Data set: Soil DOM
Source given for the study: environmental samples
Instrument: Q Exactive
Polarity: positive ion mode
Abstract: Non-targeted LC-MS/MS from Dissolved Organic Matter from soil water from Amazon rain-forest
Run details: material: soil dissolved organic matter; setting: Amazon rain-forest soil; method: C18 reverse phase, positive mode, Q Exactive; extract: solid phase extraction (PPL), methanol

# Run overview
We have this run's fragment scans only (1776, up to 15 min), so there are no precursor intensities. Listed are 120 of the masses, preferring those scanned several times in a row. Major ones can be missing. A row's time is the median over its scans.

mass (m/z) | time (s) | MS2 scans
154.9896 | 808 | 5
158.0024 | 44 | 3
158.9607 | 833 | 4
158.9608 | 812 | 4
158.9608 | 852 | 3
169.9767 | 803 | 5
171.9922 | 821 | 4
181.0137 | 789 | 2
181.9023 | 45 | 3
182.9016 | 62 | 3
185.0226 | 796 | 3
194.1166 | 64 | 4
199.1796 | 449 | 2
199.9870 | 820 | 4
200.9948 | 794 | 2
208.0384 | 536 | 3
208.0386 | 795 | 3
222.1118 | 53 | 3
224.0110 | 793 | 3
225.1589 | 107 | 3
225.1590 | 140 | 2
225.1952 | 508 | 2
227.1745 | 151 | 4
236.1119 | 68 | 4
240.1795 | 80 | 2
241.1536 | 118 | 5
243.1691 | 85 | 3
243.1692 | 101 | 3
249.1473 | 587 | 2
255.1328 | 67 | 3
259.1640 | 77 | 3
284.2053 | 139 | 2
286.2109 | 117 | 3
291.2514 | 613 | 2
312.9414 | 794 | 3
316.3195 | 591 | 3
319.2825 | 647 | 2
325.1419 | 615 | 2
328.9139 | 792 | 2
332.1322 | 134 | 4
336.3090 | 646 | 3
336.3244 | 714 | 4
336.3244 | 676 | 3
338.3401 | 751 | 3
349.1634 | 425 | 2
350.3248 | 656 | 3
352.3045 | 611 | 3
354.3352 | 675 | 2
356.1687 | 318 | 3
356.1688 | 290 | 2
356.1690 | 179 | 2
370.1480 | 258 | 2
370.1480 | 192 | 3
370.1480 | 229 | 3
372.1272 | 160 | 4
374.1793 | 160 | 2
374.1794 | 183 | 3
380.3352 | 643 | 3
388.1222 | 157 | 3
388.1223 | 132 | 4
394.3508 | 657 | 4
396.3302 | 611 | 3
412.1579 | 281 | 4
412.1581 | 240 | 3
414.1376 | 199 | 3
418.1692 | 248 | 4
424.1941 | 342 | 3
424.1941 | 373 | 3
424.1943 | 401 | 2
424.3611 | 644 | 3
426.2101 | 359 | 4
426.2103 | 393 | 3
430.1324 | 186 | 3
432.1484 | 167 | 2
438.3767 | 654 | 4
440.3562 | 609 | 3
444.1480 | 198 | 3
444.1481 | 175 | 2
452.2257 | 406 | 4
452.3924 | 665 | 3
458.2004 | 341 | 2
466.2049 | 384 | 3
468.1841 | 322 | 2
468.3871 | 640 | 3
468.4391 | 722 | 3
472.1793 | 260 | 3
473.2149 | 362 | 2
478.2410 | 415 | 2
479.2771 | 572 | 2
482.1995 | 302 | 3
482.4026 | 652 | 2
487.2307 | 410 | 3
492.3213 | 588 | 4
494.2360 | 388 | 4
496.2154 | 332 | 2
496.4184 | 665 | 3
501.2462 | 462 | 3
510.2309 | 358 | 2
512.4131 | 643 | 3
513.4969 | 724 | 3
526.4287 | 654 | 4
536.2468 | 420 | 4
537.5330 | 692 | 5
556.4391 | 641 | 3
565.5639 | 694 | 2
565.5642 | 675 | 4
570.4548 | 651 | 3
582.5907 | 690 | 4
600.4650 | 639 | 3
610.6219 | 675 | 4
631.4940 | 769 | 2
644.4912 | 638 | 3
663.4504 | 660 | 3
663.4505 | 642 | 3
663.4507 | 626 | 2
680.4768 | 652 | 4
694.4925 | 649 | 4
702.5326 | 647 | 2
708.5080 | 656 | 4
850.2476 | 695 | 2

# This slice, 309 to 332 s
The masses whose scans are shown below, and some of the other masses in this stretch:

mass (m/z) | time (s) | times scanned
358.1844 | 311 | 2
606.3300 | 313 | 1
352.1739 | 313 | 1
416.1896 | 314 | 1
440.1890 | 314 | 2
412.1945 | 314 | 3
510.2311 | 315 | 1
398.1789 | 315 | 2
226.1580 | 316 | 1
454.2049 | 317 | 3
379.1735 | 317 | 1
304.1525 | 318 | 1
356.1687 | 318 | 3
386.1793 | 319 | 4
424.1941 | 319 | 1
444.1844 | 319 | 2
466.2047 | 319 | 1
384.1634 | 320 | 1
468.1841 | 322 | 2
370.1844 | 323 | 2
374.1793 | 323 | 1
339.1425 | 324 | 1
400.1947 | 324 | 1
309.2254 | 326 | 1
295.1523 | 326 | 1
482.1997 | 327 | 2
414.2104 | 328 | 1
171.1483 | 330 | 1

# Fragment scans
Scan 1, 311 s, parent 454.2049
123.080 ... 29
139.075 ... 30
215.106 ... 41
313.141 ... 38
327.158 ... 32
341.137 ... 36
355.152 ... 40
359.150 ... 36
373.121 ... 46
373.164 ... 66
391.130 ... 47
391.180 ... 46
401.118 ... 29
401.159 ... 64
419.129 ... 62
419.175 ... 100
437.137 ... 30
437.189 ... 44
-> Ion C22H32NO9+, likely [M+NH4]+ of C22H28O9; structure open. (p = 0.92). Likely class: Prenol lipids.
Peak formulas, by exact mass:
m/z 123.080 C8H11O+
m/z 139.075 C8H11O2+
m/z 215.106 C14H15O2+
m/z 313.141 C19H21O4+
m/z 327.158 C20H23O4+
m/z 341.137 C20H21O5+
m/z 355.152 C21H23O5+
m/z 373.164 C21H25O6+
m/z 401.159 C22H25O7+ (2 H2O + NH3 lost)

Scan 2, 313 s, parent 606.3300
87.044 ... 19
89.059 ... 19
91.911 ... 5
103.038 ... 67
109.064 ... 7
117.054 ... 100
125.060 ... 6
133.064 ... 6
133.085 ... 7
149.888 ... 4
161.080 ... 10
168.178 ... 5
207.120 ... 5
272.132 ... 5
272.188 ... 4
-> [M+NH4]+ of C25H48O15; best candidate, uncertain: COC(=O)COCCOCCOCCOCCOCCOCCOCCOCCOCCOCCOCC(=O)O. (p = 0.70). Likely class: Carboxylic acids and derivatives.
Peak formulas, by exact mass:
m/z 87.044 C4H7O2+
m/z 89.059 C4H9O2+
m/z 103.038 C4H7O3+
m/z 109.064 C7H9O+
m/z 117.054 C5H9O3+
m/z 125.060 C7H9O2+
m/z 133.064 C9H9O+
m/z 133.085 C6H13O3+
m/z 161.080 C7H13O4+
m/z 272.132 C9H22NO8+
Ranked candidates for C25H48O15 [M+NH4]+:
COC(=O)COCCOCCOCCOCCOCCOCCOCCOCCOCCOCCOCC(=O)O, p=70%
not listed, p=30%

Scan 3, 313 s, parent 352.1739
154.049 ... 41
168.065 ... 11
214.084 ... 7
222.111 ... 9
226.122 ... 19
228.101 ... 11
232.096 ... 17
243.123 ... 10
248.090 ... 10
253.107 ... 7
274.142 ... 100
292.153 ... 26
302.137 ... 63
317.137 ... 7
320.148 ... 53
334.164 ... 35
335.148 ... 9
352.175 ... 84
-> Ion formula C18H26NO6+; adduct and structure open. (p = 1.00).
Peak formulas, by exact mass:
m/z 154.049 C7H8NO3+
m/z 168.065 C8H10NO3+
m/z 222.111 C12H16NO3+
m/z 226.122 C15H16NO+
m/z 232.096 C13H14NO3+
m/z 243.123 C12H19O5+
m/z 248.090 C13H14NO4+
m/z 274.142 C16H20NO3+ (C2H6O3 lost)
m/z 292.153 C16H22NO4+ (C2H4O2 lost)
m/z 302.137 C17H20NO4+
m/z 317.137 C18H21O5+ (H2O + NH3 lost)
m/z 320.148 C17H22NO5+ (CH4O lost)
m/z 334.164 C18H24NO5+ (H2O lost)
m/z 335.148 C18H23O6+ (NH3 lost)
m/z 352.175 C18H26NO6+ (precursor)

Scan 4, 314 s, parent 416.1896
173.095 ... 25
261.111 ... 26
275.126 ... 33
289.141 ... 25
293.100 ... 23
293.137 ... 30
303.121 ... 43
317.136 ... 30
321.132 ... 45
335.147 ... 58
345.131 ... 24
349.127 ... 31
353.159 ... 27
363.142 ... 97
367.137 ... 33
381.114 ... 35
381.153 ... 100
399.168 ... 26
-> Ion C19H30NO9+, likely [M+NH4]+ of C19H26O9; structure open. (p = 0.87).
Peak formulas, by exact mass:
m/z 173.095 C12H13O+
m/z 275.126 C16H19O4+
m/z 289.141 C17H21O4+
m/z 293.137 C16H21O5+
m/z 303.121 C17H19O5+
m/z 317.136 C18H21O5+
m/z 321.132 C17H21O6+
m/z 335.147 C18H23O6+
m/z 345.131 C19H21O6+
m/z 349.127 C18H21O7+
m/z 353.159 C18H25O7+ (CH5NO2 lost)
m/z 363.142 C19H23O7+ (2 H2O + NH3 lost)
m/z 367.137 C18H23O8+
m/z 381.153 C19H25O8+ (H2O + NH3 lost)

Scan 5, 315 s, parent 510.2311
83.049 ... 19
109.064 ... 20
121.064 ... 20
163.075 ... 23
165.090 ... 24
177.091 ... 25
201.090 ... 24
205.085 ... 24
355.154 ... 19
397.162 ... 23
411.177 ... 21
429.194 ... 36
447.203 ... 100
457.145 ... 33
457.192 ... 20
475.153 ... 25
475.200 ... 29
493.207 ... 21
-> Ion formula probably C25H36NO10+. (p = 0.57).
Peak formulas, by exact mass:
m/z 83.049 C5H7O+
m/z 109.064 C7H9O+
m/z 121.064 C8H9O+
m/z 163.075 C10H11O2+
m/z 165.090 C10H13O2+
m/z 177.091 C11H13O2+
m/z 201.090 C13H13O2+
m/z 205.085 C12H13O3+
m/z 397.162 C23H25O6+
m/z 411.177 C24H27O6+
m/z 457.192 C21H31NO10+•

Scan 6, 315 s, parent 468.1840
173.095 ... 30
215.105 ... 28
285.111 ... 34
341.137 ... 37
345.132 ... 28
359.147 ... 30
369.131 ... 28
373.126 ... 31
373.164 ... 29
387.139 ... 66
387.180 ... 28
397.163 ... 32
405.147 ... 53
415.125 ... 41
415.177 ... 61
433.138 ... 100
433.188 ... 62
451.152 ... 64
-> Probably not a sample metabolite as such: calcium adduct ion, CaC17H36N2O8S+. (p = 0.57)

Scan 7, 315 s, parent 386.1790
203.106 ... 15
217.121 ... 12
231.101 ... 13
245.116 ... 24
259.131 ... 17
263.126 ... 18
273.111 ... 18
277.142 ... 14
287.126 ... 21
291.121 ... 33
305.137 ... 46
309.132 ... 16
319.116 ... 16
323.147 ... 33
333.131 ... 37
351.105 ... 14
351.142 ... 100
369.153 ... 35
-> Ion C18H28NO8+, likely [M+NH4]+ of C18H24O8; structure open. (p = 0.98).
Peak formulas, by exact mass:
m/z 203.106 C13H15O2+
m/z 217.121 C14H17O2+
m/z 245.116 C15H17O3+
m/z 259.131 C16H19O3+
m/z 263.126 C15H19O4+
m/z 273.111 C16H17O4+
m/z 277.142 C16H21O4+
m/z 287.126 C17H19O4+
m/z 291.121 C16H19O5+
m/z 305.137 C17H21O5+
m/z 309.132 C16H21O6+ (C2H7NO2 lost)
m/z 319.116 C17H19O6+
m/z 323.147 C17H23O6+ (CH5NO2 lost)
m/z 333.131 C18H21O6+ (2 H2O + NH3 lost)
m/z 351.142 C18H23O7+ (H2O + NH3 lost)
m/z 369.153 C18H25O8+ (NH3 lost)

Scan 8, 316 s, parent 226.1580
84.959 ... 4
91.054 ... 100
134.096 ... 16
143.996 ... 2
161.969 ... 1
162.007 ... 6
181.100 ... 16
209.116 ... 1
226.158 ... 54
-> Ion formula C16H20N+; adduct and structure open. (p = 1.00). Likely class: Benzene and substituted derivatives.
Peak formulas, by exact mass:
m/z 91.054 C7H7+
m/z 134.096 C9H12N+ (C7H8 lost)
m/z 181.100 C14H13+ (C2H7N lost)
m/z 226.158 C16H20N+ (precursor)

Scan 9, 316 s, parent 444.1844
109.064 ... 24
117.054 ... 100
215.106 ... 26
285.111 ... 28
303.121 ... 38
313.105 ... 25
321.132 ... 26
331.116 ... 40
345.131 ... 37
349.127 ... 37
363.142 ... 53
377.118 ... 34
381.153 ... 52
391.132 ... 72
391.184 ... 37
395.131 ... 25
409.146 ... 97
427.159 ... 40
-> Ion formula C20H30NO10+; adduct and structure open. (p = 1.00).
Peak formulas, by exact mass:
m/z 109.064 C7H9O+
m/z 117.054 C5H9O3+
m/z 215.106 C14H15O2+
m/z 285.111 C17H17O4+
m/z 303.121 C17H19O5+
m/z 313.105 C18H17O5+
m/z 321.132 C17H21O6+
m/z 331.116 C18H19O6+
m/z 345.131 C19H21O6+
m/z 349.127 C18H21O7+
m/z 363.142 C19H23O7+
m/z 381.153 C19H25O8+ (CH5NO2 lost)
m/z 391.184 C17H29NO9+•
m/z 395.131 C19H23O9+
m/z 409.146 C20H25O9+ (H2O + NH3 lost)
m/z 427.159 C20H27O10+ (NH3 lost)

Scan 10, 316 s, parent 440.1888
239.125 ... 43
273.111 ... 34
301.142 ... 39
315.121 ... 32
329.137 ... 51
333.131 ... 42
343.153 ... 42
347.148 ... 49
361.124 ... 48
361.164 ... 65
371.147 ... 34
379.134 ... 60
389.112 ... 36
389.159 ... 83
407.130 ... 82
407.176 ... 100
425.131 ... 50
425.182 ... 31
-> Ion formula probably C21H30NO9+. (p = 0.72).
Peak formulas, by exact mass:
m/z 273.111 C16H17O4+
m/z 301.142 C18H21O4+
m/z 315.121 C18H19O5+
m/z 329.137 C19H21O5+
m/z 333.131 C18H21O6+
m/z 343.153 C20H23O5+
m/z 347.148 C19H23O6+ (C2H7NO3 lost)
m/z 361.164 C20H25O6+ (CH5NO3 lost)

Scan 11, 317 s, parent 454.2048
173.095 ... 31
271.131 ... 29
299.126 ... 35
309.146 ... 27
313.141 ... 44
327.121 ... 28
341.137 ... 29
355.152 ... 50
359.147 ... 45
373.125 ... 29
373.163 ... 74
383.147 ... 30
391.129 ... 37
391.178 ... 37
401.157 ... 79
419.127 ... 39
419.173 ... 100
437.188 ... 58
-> Ion C22H32NO9+, likely [M+NH4]+ of C22H28O9; structure open. (p = 0.93). Likely class: Prenol lipids.
Peak formulas, by exact mass:
m/z 173.095 C12H13O+
m/z 271.131 C17H19O3+
m/z 309.146 C20H21O3+
m/z 313.141 C19H21O4+
m/z 327.121 C19H19O5+
m/z 341.137 C20H21O5+
m/z 355.152 C21H23O5+
m/z 359.147 C20H23O6+
m/z 373.125 C20H21O7+
m/z 373.163 C21H25O6+
m/z 383.147 C22H23O6+
m/z 401.157 C22H25O7+ (2 H2O + NH3 lost)

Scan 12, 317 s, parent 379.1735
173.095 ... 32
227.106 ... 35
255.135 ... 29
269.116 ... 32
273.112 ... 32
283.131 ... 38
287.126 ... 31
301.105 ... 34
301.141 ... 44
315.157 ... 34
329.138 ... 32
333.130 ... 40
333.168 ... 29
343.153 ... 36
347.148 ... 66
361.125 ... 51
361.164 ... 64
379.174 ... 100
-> Ion C20H27O7+, likely [M+H]+ of C20H26O7; structure open. (p = 0.83).
Peak formulas, by exact mass:
m/z 173.095 C12H13O+
m/z 227.106 C15H15O2+
m/z 269.116 C17H17O3+
m/z 273.112 C16H17O4+
m/z 283.131 C18H19O3+
m/z 287.126 C17H19O4+ (C3H8O3 lost)
m/z 301.105 C17H17O5+
m/z 301.141 C18H21O4+ (C2H6O3 lost)
m/z 315.157 C19H23O4+ (CH2O2 + H2O lost)
m/z 329.138 C19H21O5+
m/z 333.130 C18H21O6+ (C2H6O lost)
m/z 333.168 C19H25O5+ (CH2O2 lost)
m/z 343.153 C20H23O5+ (2 H2O lost)
m/z 347.148 C19H23O6+ (CH4O lost)
m/z 361.164 C20H25O6+ (H2O lost)
m/z 379.174 C20H27O7+ (precursor)

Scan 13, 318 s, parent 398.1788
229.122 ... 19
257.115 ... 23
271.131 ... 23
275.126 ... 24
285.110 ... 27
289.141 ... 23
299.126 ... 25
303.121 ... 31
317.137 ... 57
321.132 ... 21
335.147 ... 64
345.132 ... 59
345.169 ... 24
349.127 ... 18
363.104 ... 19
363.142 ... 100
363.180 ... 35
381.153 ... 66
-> Ion C19H28NO8+, likely [M+NH4]+ of C19H24O8; structure open. (p = 0.95).
Peak formulas, by exact mass:
m/z 229.122 C15H17O2+
m/z 257.115 C16H17O3+
m/z 271.131 C17H19O3+
m/z 275.126 C16H19O4+
m/z 285.110 C17H17O4+
m/z 289.141 C17H21O4+
m/z 299.126 C18H19O4+
m/z 303.121 C17H19O5+
m/z 317.137 C18H21O5+
m/z 321.132 C17H21O6+ (C2H7NO2 lost)
m/z 335.147 C18H23O6+ (CH5NO2 lost)
m/z 345.132 C19H21O6+ (2 H2O + NH3 lost)
m/z 349.127 C18H21O7+
m/z 363.142 C19H23O7+ (H2O + NH3 lost)
m/z 381.153 C19H25O8+ (NH3 lost)

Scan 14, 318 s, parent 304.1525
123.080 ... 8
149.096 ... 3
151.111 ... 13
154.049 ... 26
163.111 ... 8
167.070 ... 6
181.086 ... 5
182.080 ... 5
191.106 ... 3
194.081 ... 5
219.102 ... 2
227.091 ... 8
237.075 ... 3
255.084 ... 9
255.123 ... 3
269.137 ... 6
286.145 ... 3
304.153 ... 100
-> Ion formula probably C17H22NO4+. (p = 0.73).
Peak formulas, by exact mass:
m/z 123.080 C8H11O+
m/z 149.096 C10H13O+
m/z 151.111 C10H15O+
m/z 154.049 C7H8NO3+
m/z 163.111 C11H15O+
m/z 167.070 C9H11O3+
m/z 181.086 C10H13O3+
m/z 182.080 C9H12NO3+
m/z 191.106 C12H15O2+
m/z 194.081 C10H12NO3+
m/z 255.123 C16H17NO2+•
m/z 304.153 C17H22NO4+ (precursor)

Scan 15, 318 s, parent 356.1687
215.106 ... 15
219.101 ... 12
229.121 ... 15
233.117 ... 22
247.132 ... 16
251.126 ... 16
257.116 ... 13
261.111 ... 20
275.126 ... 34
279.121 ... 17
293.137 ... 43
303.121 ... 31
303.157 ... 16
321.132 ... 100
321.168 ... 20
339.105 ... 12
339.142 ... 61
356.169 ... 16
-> Ion C17H26NO7+, likely [M+NH4]+ of C17H22O7; structure open. (p = 0.98).
Peak formulas, by exact mass:
m/z 215.106 C14H15O2+
m/z 219.101 C13H15O3+
m/z 229.121 C15H17O2+
m/z 233.117 C14H17O3+
m/z 247.132 C15H19O3+
m/z 251.126 C14H19O4+
m/z 257.116 C16H17O3+
m/z 261.111 C15H17O4+
m/z 275.126 C16H19O4+
m/z 279.121 C15H19O5+ (C2H7NO2 lost)
m/z 293.137 C16H21O5+ (CH5NO2 lost)
m/z 303.121 C17H19O5+ (2 H2O + NH3 lost)
m/z 321.132 C17H21O6+ (H2O + NH3 lost)
m/z 339.142 C17H23O7+ (NH3 lost)
m/z 356.169 C17H26NO7+ (precursor)

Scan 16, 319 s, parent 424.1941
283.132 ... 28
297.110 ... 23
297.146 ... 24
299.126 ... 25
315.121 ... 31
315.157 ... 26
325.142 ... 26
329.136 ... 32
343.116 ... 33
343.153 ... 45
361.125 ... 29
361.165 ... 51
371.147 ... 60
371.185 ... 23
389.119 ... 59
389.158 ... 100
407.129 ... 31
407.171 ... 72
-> Ion C21H30NO8+, likely [M+NH4]+ of C21H26O8; structure open. (p = 0.91).
Peak formulas, by exact mass:
m/z 283.132 C18H19O3+
m/z 297.110 C18H17O4+
m/z 299.126 C18H19O4+
m/z 315.121 C18H19O5+
m/z 315.157 C19H23O4+
m/z 325.142 C20H21O4+
m/z 329.136 C19H21O5+
m/z 343.116 C19H19O6+
m/z 343.153 C20H23O5+
m/z 361.125 C19H21O7+
m/z 371.147 C21H23O6+ (2 H2O + NH3 lost)
m/z 389.158 C21H25O7+ (H2O + NH3 lost)

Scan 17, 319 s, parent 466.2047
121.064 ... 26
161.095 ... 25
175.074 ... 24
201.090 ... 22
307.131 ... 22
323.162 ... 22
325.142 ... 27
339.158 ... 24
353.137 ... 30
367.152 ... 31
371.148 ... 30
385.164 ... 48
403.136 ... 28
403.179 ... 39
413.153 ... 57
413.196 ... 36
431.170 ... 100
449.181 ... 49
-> Ion C23H32NO9+, likely [M+NH4]+ of C23H28O9; structure open. (p = 0.92).
Peak formulas, by exact mass:
m/z 121.064 C8H9O+
m/z 161.095 C11H13O+
m/z 175.074 C11H11O2+
m/z 201.090 C13H13O2+
m/z 307.131 C20H19O3+
m/z 323.162 C21H23O3+
m/z 325.142 C20H21O4+
m/z 339.158 C21H23O4+
m/z 353.137 C21H21O5+
m/z 367.152 C22H23O5+
m/z 371.148 C21H23O6+
m/z 385.164 C22H25O6+
m/z 403.136 C21H23O8+
m/z 431.170 C23H27O8+ (H2O + NH3 lost)

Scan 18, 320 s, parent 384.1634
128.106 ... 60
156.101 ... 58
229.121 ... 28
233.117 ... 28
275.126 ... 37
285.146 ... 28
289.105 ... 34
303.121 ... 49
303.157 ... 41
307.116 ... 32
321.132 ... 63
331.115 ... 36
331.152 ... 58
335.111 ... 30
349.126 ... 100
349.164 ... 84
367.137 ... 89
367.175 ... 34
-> Ion formula C18H26NO8+; adduct and structure open. This ion alone may not settle the call. (p = 0.94).
Peak formulas, by exact mass:
m/z 128.106 C7H14NO+
m/z 156.101 C8H14NO2+
m/z 229.121 C15H17O2+
m/z 233.117 C14H17O3+
m/z 275.126 C16H19O4+
m/z 289.105 C16H17O5+
m/z 303.121 C17H19O5+
m/z 307.116 C16H19O6+ (C2H7NO2 lost)
m/z 321.132 C17H21O6+ (CH5NO2 lost)
m/z 331.115 C18H19O6+ (2 H2O + NH3 lost)
m/z 335.111 C17H19O7+
m/z 349.126 C18H21O7+ (H2O + NH3 lost)
m/z 367.137 C18H23O8+ (NH3 lost)

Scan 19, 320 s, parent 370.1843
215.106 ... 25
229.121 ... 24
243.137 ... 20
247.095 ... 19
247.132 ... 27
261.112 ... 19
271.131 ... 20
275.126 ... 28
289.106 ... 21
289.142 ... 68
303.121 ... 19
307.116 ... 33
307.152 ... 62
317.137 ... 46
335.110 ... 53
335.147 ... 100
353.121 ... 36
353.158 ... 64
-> Ion C18H28NO7+, likely [M+NH4]+ of C18H24O7; structure open. (p = 0.97).
Peak formulas, by exact mass:
m/z 229.121 C15H17O2+
m/z 243.137 C16H19O2+
m/z 247.132 C15H19O3+
m/z 261.112 C15H17O4+
m/z 271.131 C17H19O3+
m/z 275.126 C16H19O4+
m/z 289.106 C16H17O5+
m/z 289.142 C17H21O4+
m/z 303.121 C17H19O5+
m/z 307.116 C16H19O6+
m/z 307.152 C17H23O5+ (CH5NO2 lost)
m/z 317.137 C18H21O5+ (2 H2O + NH3 lost)
m/z 335.147 C18H23O6+ (H2O + NH3 lost)
m/z 353.158 C18H25O7+ (NH3 lost)

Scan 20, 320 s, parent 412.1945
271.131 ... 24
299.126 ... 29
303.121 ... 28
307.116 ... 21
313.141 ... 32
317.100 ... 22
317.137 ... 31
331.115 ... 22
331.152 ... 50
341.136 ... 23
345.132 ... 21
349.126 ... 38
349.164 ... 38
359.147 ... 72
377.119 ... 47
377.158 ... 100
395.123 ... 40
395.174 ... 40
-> Ion C20H30NO8+, likely [M+NH4]+ of C20H26O8; structure open. (p = 0.97).
Peak formulas, by exact mass:
m/z 271.131 C17H19O3+
m/z 299.126 C18H19O4+
m/z 303.121 C17H19O5+
m/z 307.116 C16H19O6+
m/z 313.141 C19H21O4+
m/z 317.100 C17H17O6+
m/z 317.137 C18H21O5+
m/z 331.115 C18H19O6+
m/z 331.152 C19H23O5+
m/z 341.136 C20H21O5+
m/z 345.132 C19H21O6+
m/z 349.126 C18H21O7+
m/z 349.164 C19H25O6+ (CH5NO2 lost)
m/z 359.147 C20H23O6+ (2 H2O + NH3 lost)
m/z 377.158 C20H25O7+ (H2O + NH3 lost)

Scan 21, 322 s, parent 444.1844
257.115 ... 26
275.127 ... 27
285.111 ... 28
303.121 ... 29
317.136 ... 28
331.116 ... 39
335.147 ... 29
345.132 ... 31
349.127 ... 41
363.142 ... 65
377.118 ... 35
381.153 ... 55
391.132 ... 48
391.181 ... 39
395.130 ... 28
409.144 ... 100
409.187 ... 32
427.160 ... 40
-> Ion formula C20H30NO10+; adduct and structure open. (p = 0.99).
Peak formulas, by exact mass:
m/z 275.127 C16H19O4+
m/z 285.111 C17H17O4+
m/z 303.121 C17H19O5+
m/z 317.136 C18H21O5+
m/z 331.116 C18H19O6+
m/z 335.147 C18H23O6+
m/z 345.132 C19H21O6+
m/z 349.127 C18H21O7+
m/z 363.142 C19H23O7+
m/z 381.153 C19H25O8+ (CH5NO2 lost)
m/z 391.181 C17H29NO9+•

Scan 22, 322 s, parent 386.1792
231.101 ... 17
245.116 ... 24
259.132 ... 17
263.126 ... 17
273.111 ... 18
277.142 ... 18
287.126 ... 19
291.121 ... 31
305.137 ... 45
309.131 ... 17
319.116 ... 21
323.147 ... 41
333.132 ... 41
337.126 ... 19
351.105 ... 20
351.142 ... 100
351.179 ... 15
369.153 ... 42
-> Ion C18H28NO8+, likely [M+NH4]+ of C18H24O8; structure open. (p = 0.98).
Peak formulas, by exact mass:
m/z 245.116 C15H17O3+
m/z 259.132 C16H19O3+
m/z 263.126 C15H19O4+
m/z 273.111 C16H17O4+
m/z 277.142 C16H21O4+
m/z 287.126 C17H19O4+
m/z 291.121 C16H19O5+
m/z 305.137 C17H21O5+
m/z 309.131 C16H21O6+ (C2H7NO2 lost)
m/z 319.116 C17H19O6+
m/z 323.147 C17H23O6+ (CH5NO2 lost)
m/z 333.132 C18H21O6+ (2 H2O + NH3 lost)
m/z 337.126 C17H21O7+
m/z 351.142 C18H23O7+ (H2O + NH3 lost)
m/z 369.153 C18H25O8+ (NH3 lost)

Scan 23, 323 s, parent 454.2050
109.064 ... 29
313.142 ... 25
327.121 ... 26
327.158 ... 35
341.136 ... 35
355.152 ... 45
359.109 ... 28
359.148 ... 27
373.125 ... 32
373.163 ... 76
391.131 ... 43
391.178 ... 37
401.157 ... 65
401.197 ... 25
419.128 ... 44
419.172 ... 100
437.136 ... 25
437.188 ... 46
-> Ion C22H32NO9+, likely [M+NH4]+ of C22H28O9; structure open. A better scan would help confirm this. (p = 0.91).
Peak formulas, by exact mass:
m/z 109.064 C7H9O+
m/z 313.142 C19H21O4+
m/z 327.121 C19H19O5+
m/z 327.158 C20H23O4+
m/z 341.136 C20H21O5+
m/z 355.152 C21H23O5+
m/z 359.148 C20H23O6+
m/z 373.163 C21H25O6+
m/z 401.157 C22H25O7+ (2 H2O + NH3 lost)

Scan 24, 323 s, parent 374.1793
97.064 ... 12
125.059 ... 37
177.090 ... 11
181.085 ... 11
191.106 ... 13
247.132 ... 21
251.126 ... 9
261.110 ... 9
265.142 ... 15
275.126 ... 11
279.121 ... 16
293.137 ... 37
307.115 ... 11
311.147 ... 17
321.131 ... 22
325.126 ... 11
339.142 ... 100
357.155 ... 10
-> Ion C17H28NO8+, likely [M+NH4]+ of C17H24O8; structure open. (p = 0.94).
Peak formulas, by exact mass:
m/z 97.064 C6H9O+
m/z 125.059 C7H9O2+
m/z 177.090 C11H13O2+
m/z 181.085 C10H13O3+
m/z 191.106 C12H15O2+
m/z 247.132 C15H19O3+
m/z 251.126 C14H19O4+
m/z 261.110 C15H17O4+
m/z 265.142 C15H21O4+
m/z 275.126 C16H19O4+
m/z 279.121 C15H19O5+
m/z 293.137 C16H21O5+
m/z 307.115 C16H19O6+
m/z 311.147 C16H23O6+ (CH5NO2 lost)
m/z 321.131 C17H21O6+ (2 H2O + NH3 lost)
m/z 325.126 C16H21O7+
m/z 339.142 C17H23O7+ (H2O + NH3 lost)

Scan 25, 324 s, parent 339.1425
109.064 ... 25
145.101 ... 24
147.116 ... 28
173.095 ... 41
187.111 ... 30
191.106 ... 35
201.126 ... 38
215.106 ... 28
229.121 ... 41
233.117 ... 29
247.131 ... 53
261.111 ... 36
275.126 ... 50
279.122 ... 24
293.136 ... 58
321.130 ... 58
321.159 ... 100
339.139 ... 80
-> Comes out with scan 24, and together they fit one molecule, C17H24O8, as [M+NH4]+ there and [M+H-H2O]+ here. From this scan alone: Mass differences fit C2H4O2 to 279.122, CH2O2 + H2O to 275.126. Small ions: 147.116 C11H15+, 145.101 C11H13+, 109.064 C7H9O+.

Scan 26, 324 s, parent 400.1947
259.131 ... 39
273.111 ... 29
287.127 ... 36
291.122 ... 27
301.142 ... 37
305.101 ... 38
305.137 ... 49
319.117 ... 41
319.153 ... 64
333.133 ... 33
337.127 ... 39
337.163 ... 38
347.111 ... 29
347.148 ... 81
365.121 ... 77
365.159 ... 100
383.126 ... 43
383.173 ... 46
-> Ion formula C19H30NO8+; adduct and structure open. (p = 1.00).
Peak formulas, by exact mass:
m/z 259.131 C16H19O3+
m/z 273.111 C16H17O4+
m/z 287.127 C17H19O4+
m/z 291.122 C16H19O5+
m/z 301.142 C18H21O4+
m/z 305.101 C16H17O6+
m/z 305.137 C17H21O5+
m/z 319.117 C17H19O6+
m/z 319.153 C18H23O5+
m/z 333.133 C18H21O6+
m/z 337.127 C17H21O7+
m/z 337.163 C18H25O6+ (CH5NO2 lost)
m/z 347.148 C19H23O6+ (2 H2O + NH3 lost)
m/z 365.159 C19H25O7+ (H2O + NH3 lost)

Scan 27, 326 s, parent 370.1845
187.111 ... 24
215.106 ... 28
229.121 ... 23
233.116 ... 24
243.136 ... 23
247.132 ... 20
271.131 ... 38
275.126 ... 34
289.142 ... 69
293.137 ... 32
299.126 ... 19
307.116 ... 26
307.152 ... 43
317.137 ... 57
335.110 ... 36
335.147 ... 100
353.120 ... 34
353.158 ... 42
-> Ion C18H28NO7+, likely [M+NH4]+ of C18H24O7; structure open. (p = 0.97).
Peak formulas, by exact mass:
m/z 187.111 C13H15O+
m/z 229.121 C15H17O2+
m/z 233.116 C14H17O3+
m/z 243.136 C16H19O2+
m/z 247.132 C15H19O3+
m/z 271.131 C17H19O3+
m/z 275.126 C16H19O4+
m/z 289.142 C17H21O4+
m/z 293.137 C16H21O5+ (C2H7NO2 lost)
m/z 299.126 C18H19O4+
m/z 307.116 C16H19O6+
m/z 307.152 C17H23O5+ (CH5NO2 lost)
m/z 317.137 C18H21O5+ (2 H2O + NH3 lost)
m/z 335.147 C18H23O6+ (H2O + NH3 lost)
m/z 353.158 C18H25O7+ (NH3 lost)

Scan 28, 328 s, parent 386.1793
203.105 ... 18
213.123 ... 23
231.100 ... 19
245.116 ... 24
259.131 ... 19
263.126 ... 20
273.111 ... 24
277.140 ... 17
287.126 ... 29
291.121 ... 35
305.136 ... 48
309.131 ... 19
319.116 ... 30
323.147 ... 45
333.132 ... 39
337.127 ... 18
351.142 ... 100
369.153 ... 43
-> Ion C18H28NO8+, likely [M+NH4]+ of C18H24O8; structure open. (p = 0.97).
Peak formulas, by exact mass:
m/z 203.105 C13H15O2+
m/z 245.116 C15H17O3+
m/z 259.131 C16H19O3+
m/z 263.126 C15H19O4+
m/z 273.111 C16H17O4+
m/z 287.126 C17H19O4+
m/z 291.121 C16H19O5+
m/z 305.136 C17H21O5+
m/z 309.131 C16H21O6+ (C2H7NO2 lost)
m/z 319.116 C17H19O6+
m/z 323.147 C17H23O6+ (CH5NO2 lost)
m/z 333.132 C18H21O6+ (2 H2O + NH3 lost)
m/z 337.127 C17H21O7+
m/z 351.142 C18H23O7+ (H2O + NH3 lost)
m/z 369.153 C18H25O8+ (NH3 lost)

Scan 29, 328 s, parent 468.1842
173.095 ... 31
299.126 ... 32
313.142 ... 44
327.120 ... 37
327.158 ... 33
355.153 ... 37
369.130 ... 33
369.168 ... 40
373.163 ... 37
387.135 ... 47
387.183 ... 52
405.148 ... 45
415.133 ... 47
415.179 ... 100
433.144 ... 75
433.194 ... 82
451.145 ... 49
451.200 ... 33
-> Ion C22H30NO10+, likely [M+NH4]+ of C22H26O10; structure open. A better scan would help confirm this. (p = 0.84).
Peak formulas, by exact mass:
m/z 173.095 C12H13O+
m/z 299.126 C18H19O4+
m/z 313.142 C19H21O4+
m/z 327.120 C19H19O5+
m/z 327.158 C20H23O4+
m/z 355.153 C21H23O5+
m/z 369.130 C21H21O6+
m/z 373.163 C21H25O6+ (CH5NO4 lost)

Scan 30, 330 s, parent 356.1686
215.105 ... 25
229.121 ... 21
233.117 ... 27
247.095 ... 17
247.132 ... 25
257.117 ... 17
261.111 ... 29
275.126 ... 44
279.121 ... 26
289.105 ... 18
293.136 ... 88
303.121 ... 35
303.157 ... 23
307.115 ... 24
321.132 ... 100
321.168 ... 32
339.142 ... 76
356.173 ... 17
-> Ion C17H26NO7+, likely [M+NH4]+ of C17H22O7; structure open. (p = 0.97).
Peak formulas, by exact mass:
m/z 215.105 C14H15O2+
m/z 229.121 C15H17O2+
m/z 233.117 C14H17O3+
m/z 247.095 C14H15O4+
m/z 247.132 C15H19O3+
m/z 257.117 C16H17O3+
m/z 261.111 C15H17O4+
m/z 275.126 C16H19O4+
m/z 279.121 C15H19O5+ (C2H7NO2 lost)
m/z 289.105 C16H17O5+
m/z 293.136 C16H21O5+ (CH5NO2 lost)
m/z 303.121 C17H19O5+ (2 H2O + NH3 lost)
m/z 307.115 C16H19O6+
m/z 321.132 C17H21O6+ (H2O + NH3 lost)
m/z 339.142 C17H23O7+ (NH3 lost)
m/z 356.173 C17H26NO7+ (precursor)

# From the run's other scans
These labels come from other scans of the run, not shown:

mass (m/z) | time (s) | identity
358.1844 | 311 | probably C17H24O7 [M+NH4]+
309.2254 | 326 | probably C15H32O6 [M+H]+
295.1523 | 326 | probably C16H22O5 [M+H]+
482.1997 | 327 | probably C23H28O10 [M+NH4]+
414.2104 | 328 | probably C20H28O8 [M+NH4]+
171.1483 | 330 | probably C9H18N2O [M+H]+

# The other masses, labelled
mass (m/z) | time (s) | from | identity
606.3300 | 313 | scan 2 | tentatively COC(=O)COCCOCCOCCOCCOCCOCCOCCOCCOCCOCCOCC(=O)O, C25H48O15 [M+NH4]+, usually a lab contaminant
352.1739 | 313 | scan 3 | C18H26NO6+
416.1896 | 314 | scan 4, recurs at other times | probably C19H26O9 [M+NH4]+ (perhaps background, or a peak's tail)
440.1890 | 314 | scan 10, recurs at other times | tentatively C21H30NO9+ (perhaps background, or a peak's tail)
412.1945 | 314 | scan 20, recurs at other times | probably C20H26O8 [M+NH4]+ (perhaps background, or a peak's tail)
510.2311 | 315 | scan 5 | tentatively C25H36NO10+
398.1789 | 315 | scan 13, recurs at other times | probably C19H24O8 [M+NH4]+ (perhaps background, or a peak's tail)
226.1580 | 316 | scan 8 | C16H20N+
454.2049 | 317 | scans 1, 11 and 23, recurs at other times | probably C22H28O9 [M+NH4]+ (perhaps background, or a peak's tail)
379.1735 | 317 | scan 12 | probably C20H26O7 [M+H]+
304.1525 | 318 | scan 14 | tentatively C17H22NO4+
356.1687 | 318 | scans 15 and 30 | probably C17H22O7 [M+NH4]+
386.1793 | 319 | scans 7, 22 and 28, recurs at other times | probably C18H24O8 [M+NH4]+ (perhaps background, or a peak's tail)
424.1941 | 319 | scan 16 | probably C21H26O8 [M+NH4]+
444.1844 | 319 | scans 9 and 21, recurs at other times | C20H30NO10+ (perhaps background, or a peak's tail)
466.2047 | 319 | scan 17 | probably C23H28O9 [M+NH4]+
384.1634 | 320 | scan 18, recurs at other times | probably C18H26NO8+ (perhaps background, or a peak's tail)
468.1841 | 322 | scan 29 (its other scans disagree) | probably C22H26O10 [M+NH4]+
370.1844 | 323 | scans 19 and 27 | probably C18H24O7 [M+NH4]+
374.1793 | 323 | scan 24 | probably C17H24O8 [M+NH4]+
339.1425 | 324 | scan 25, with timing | probably [M+H-H2O]+ of the molecule that gives 374.1793 (C17H24O8)
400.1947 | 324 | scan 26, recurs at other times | C19H30NO8+ (perhaps background, or a peak's tail)

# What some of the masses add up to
- At 323 s, 2 masses probably come from one molecule, C17H24O8: 374.1793 [M+NH4]+ and 339.1425 [M+H-H2O]+.